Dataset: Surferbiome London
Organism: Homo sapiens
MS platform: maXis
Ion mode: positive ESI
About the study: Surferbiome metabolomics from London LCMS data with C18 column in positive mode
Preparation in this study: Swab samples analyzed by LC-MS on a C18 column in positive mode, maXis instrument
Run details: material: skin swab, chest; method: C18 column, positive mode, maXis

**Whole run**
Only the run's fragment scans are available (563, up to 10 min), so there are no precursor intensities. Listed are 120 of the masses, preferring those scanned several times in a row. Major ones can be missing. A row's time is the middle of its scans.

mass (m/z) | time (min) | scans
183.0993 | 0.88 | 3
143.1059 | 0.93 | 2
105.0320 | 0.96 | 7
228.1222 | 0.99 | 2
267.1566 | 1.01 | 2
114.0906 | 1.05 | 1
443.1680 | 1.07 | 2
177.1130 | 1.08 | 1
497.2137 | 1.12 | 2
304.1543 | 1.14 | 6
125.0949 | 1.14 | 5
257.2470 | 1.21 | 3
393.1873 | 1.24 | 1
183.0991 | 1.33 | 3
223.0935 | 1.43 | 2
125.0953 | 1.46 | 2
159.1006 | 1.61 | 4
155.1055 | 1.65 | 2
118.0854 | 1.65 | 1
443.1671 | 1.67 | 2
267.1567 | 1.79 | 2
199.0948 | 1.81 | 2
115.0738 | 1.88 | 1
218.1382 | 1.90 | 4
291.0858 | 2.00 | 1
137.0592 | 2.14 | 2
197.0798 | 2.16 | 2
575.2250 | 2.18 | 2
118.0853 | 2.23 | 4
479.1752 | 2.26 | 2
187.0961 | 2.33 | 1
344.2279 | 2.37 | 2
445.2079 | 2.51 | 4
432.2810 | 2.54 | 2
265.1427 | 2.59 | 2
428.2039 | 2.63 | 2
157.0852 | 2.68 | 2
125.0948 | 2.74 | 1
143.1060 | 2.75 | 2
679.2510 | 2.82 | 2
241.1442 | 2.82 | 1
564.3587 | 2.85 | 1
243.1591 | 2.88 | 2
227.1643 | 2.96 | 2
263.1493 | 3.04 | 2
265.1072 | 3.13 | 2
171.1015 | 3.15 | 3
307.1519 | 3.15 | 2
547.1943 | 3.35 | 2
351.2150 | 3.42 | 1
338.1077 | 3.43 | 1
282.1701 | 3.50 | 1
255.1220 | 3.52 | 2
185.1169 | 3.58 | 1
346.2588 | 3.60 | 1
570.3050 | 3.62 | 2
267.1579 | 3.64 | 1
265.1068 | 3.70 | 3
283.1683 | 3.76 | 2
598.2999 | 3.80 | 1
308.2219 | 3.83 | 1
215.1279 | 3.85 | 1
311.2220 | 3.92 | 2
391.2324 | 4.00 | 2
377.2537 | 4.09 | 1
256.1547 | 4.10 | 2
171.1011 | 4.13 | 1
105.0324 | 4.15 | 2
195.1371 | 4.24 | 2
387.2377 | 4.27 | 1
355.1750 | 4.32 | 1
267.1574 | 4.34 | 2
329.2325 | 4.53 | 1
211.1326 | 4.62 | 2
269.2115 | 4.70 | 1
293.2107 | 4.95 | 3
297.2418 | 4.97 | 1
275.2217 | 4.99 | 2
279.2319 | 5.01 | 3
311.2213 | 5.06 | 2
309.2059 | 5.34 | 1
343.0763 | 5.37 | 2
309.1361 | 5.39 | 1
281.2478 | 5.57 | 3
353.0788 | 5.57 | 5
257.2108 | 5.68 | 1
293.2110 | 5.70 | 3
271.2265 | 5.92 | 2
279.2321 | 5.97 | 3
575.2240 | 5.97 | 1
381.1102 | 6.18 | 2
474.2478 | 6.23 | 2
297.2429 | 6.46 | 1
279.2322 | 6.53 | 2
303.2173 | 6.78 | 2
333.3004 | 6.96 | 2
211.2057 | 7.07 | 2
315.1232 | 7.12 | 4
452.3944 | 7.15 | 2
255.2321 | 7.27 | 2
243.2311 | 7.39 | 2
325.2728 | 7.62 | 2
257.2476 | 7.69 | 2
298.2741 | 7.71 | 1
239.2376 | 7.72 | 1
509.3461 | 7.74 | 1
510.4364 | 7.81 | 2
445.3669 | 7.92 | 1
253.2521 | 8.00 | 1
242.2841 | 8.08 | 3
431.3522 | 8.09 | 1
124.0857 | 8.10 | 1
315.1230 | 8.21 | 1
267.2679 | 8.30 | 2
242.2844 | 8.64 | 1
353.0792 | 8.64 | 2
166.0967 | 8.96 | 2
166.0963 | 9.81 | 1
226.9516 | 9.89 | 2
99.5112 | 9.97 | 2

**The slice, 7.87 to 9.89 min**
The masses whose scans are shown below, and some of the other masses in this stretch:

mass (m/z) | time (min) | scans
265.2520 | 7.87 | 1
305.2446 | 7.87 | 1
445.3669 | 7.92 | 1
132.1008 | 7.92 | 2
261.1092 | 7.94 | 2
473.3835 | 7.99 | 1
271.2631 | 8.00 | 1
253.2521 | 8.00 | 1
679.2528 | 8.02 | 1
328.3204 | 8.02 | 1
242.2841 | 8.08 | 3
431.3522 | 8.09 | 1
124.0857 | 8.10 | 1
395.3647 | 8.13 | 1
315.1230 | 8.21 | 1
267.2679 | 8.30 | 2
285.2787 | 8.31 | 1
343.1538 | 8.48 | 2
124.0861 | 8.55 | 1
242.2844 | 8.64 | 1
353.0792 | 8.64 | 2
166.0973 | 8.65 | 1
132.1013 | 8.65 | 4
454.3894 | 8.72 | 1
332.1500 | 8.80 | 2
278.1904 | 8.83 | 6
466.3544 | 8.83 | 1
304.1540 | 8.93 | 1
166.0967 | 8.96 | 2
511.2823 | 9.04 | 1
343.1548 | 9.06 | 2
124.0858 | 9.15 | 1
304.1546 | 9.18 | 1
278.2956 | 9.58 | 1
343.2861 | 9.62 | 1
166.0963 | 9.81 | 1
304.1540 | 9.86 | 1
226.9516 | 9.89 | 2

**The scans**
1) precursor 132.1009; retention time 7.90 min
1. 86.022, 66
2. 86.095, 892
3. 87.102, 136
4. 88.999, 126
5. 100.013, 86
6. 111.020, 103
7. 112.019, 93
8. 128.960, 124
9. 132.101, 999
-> Mass differences fit CH2O2 to 86.095. Fragments with one fitting formula: 86.095 C5H12N+. Commonly read as 86.095 (leucine or isoleucine immonium), though other structures fit.

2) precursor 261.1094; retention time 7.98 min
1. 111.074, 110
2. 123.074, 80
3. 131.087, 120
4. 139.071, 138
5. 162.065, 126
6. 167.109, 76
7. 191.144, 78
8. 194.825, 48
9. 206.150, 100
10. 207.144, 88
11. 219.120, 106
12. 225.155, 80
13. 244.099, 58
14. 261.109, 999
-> Composition C13H18NaO4+; not identified further. This ion alone may not settle the call.

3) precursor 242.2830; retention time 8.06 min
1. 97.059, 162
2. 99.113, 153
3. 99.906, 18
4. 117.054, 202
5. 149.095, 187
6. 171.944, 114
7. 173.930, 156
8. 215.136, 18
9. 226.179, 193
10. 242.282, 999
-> Tentative composition C16H36N+. This scan alone may not settle the call. Some main peaks are unassigned, so the spectrum may be mixed.

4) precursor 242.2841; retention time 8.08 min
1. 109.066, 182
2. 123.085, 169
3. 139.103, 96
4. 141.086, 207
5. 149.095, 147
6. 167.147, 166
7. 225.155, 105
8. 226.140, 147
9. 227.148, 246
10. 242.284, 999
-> Tentative composition C16H36N+.

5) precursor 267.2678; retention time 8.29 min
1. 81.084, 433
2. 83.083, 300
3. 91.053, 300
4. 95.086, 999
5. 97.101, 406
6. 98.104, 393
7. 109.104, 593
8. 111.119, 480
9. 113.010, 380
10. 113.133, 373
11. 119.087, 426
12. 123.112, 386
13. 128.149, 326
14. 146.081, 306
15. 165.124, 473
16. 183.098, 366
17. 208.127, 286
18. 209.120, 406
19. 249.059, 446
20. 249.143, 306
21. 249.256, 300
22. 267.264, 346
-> Composition C18H35O+; not identified further. Some main peaks are unassigned, so the spectrum may be mixed.

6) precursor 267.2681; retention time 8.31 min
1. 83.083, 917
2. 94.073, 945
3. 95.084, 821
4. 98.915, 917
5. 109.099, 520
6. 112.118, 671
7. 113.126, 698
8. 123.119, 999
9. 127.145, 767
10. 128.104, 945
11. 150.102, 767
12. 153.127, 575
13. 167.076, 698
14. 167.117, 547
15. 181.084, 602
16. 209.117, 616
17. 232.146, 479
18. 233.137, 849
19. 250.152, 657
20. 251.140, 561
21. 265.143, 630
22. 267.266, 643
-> Composition C18H35O+; not identified further. This scan alone may not settle the call. Some main peaks are unassigned, so the spectrum may be mixed.

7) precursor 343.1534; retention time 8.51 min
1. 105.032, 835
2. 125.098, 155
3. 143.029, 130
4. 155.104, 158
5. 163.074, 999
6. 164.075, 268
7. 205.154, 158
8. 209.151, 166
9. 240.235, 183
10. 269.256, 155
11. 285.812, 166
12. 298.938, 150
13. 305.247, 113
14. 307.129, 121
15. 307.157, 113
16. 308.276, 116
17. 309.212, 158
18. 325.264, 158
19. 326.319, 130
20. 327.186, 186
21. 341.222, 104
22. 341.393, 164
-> [M+H]+ of C20H22O5; probably Di(propylene glycol) dibenzoate, CC(COCC(C)OC(=O)c1ccccc1)OC(=O)c1ccccc1 or a near isomer. Some main peaks are unassigned, so the spectrum may be mixed.

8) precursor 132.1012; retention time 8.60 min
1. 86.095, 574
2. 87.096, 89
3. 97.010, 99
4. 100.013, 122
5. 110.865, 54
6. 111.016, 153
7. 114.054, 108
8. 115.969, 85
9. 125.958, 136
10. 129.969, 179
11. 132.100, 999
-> Composition C6H14NO2+; not identified further. This scan alone may not settle the call.

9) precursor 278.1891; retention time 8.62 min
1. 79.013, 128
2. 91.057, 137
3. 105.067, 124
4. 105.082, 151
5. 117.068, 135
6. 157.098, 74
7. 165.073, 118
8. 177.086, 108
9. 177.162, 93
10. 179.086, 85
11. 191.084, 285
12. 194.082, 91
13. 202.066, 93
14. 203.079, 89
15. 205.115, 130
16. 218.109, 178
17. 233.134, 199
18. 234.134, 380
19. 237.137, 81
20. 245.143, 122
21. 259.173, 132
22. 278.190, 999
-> Composition C20H24N+; not identified further. This scan alone may not settle the call.

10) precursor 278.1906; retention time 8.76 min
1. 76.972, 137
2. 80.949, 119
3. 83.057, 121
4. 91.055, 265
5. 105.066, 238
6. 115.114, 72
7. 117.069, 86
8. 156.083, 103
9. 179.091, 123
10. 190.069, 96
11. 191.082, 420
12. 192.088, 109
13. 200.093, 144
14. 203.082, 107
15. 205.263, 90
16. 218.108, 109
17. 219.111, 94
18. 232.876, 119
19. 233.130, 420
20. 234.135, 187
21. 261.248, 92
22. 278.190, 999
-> Composition C20H24N+; not identified further.

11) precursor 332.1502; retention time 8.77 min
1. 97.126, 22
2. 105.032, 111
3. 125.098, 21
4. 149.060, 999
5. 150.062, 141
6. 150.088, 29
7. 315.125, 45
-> Tentative composition C18H22NO5+. This ion alone may not settle the call.
Peaks: 105.032 = C7H5O+; 149.060 = C9H9O2+

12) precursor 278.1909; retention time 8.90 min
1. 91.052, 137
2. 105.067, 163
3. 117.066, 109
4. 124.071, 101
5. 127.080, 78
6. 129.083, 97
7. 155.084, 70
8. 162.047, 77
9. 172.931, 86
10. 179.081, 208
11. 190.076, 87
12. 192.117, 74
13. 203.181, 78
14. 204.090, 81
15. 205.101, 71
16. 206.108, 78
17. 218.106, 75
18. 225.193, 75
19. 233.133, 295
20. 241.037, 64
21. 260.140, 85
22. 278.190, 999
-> Composition C20H24N+; not identified further.

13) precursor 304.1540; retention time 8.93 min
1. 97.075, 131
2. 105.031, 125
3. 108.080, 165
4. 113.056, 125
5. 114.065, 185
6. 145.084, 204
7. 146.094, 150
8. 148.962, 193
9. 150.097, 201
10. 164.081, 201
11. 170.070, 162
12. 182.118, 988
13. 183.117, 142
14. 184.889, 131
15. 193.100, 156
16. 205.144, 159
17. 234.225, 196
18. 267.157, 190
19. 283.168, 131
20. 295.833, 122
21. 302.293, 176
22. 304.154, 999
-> Tentative composition C17H22NO4+. Some main peaks are unassigned, so the spectrum may be mixed.

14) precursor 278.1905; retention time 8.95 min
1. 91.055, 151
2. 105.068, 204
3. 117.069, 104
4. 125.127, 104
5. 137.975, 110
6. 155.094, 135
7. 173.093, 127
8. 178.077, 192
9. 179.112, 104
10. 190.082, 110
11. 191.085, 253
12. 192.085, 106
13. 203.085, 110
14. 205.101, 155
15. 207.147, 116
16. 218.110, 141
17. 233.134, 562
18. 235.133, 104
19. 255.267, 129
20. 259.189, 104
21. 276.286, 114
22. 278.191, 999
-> Composition C20H24N+; not identified further.

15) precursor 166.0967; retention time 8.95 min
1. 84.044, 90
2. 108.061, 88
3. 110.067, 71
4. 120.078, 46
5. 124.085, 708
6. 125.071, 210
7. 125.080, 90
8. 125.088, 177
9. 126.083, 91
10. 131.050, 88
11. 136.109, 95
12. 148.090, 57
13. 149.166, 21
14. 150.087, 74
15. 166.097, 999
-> Composition C8H12N3O+; not identified further. This scan alone may not settle the call.

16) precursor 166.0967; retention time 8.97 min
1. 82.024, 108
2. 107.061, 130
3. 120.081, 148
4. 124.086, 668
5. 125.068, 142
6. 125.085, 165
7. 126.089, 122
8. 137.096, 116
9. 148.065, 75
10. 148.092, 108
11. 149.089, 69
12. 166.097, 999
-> Tentative composition C8H12N3O+. This scan alone may not settle the call.

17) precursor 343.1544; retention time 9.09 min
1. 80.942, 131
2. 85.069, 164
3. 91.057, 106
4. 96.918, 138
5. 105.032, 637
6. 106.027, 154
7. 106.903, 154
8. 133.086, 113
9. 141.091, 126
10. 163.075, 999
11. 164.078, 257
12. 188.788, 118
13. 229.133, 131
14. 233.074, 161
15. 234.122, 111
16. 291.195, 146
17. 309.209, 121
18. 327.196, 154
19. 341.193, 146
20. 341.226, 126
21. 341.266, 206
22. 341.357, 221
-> [M+H]+ of C20H22O5; probably Di(propylene glycol) dibenzoate, CC(COCC(C)OC(=O)c1ccccc1)OC(=O)c1ccccc1 or a near isomer. Some main peaks are unassigned, so the spectrum may be mixed.

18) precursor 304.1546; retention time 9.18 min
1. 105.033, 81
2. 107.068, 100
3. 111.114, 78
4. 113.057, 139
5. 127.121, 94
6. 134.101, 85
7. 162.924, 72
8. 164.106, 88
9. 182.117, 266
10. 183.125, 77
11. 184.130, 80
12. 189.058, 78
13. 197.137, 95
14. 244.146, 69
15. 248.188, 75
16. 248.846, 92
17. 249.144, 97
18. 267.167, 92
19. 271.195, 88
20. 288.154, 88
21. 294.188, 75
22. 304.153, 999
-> Composition C17H22NO4+; not identified further.

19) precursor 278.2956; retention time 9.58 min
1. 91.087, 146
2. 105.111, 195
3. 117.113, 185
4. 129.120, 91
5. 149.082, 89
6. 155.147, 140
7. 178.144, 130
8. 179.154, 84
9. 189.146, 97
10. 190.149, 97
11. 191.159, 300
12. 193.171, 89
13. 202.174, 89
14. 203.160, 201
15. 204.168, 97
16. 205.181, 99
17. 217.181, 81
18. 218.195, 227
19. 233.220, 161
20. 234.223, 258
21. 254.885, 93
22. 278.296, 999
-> Not annotated.

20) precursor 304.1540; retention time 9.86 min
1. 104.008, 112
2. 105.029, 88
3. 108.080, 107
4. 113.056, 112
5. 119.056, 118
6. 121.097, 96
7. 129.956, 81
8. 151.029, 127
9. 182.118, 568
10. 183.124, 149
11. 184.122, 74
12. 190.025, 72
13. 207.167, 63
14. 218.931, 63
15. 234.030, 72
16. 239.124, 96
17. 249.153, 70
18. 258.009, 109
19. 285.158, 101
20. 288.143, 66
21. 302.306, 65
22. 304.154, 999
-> Tentative composition C17H22NO4+.

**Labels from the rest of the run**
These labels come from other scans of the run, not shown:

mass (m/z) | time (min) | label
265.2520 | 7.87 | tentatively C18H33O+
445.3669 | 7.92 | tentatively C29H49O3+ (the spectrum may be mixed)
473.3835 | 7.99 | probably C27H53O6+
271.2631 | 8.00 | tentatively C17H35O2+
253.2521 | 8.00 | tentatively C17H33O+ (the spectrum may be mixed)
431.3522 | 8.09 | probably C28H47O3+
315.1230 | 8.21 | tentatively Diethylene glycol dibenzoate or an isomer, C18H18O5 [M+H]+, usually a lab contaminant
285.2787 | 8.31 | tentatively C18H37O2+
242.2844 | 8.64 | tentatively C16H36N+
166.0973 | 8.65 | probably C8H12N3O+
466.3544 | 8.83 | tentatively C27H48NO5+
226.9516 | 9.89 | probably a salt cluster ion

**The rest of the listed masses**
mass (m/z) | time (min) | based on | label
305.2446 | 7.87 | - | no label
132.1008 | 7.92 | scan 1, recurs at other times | no label (perhaps background, or a peak's tail)
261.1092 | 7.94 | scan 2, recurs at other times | probably C13H18NaO4+ (perhaps background, or a peak's tail)
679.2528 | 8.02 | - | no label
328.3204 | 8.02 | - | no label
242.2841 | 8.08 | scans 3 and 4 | tentatively C16H36N+ (the spectrum may be mixed)
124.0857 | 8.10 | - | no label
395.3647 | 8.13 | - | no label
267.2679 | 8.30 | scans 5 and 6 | probably C18H35O+ (the spectrum may be mixed)
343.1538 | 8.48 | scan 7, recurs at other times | likely Di(propylene glycol) dibenzoate or an isomer, C20H22O5 [M+H]+ (the spectrum may be mixed), usually a lab contaminant (perhaps background, or a peak's tail)
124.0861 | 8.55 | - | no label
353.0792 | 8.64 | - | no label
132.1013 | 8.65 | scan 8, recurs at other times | probably C6H14NO2+ (perhaps background, or a peak's tail)
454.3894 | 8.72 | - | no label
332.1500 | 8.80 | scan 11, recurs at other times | tentatively C18H22NO5+ (perhaps background, or a peak's tail)
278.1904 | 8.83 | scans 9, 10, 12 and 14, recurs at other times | probably C20H24N+ (perhaps background, or a peak's tail)
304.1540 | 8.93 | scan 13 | tentatively C17H22NO4+ (the spectrum may be mixed)
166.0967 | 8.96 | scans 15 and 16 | probably C8H12N3O+
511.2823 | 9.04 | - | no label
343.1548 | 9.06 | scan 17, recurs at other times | likely Di(propylene glycol) dibenzoate or an isomer, C20H22O5 [M+H]+ (the spectrum may be mixed), usually a lab contaminant (perhaps background, or a peak's tail)
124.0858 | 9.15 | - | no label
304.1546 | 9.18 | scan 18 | probably C17H22NO4+
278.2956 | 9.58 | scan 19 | no label
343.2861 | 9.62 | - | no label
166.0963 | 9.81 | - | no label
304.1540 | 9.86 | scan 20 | tentatively C17H22NO4+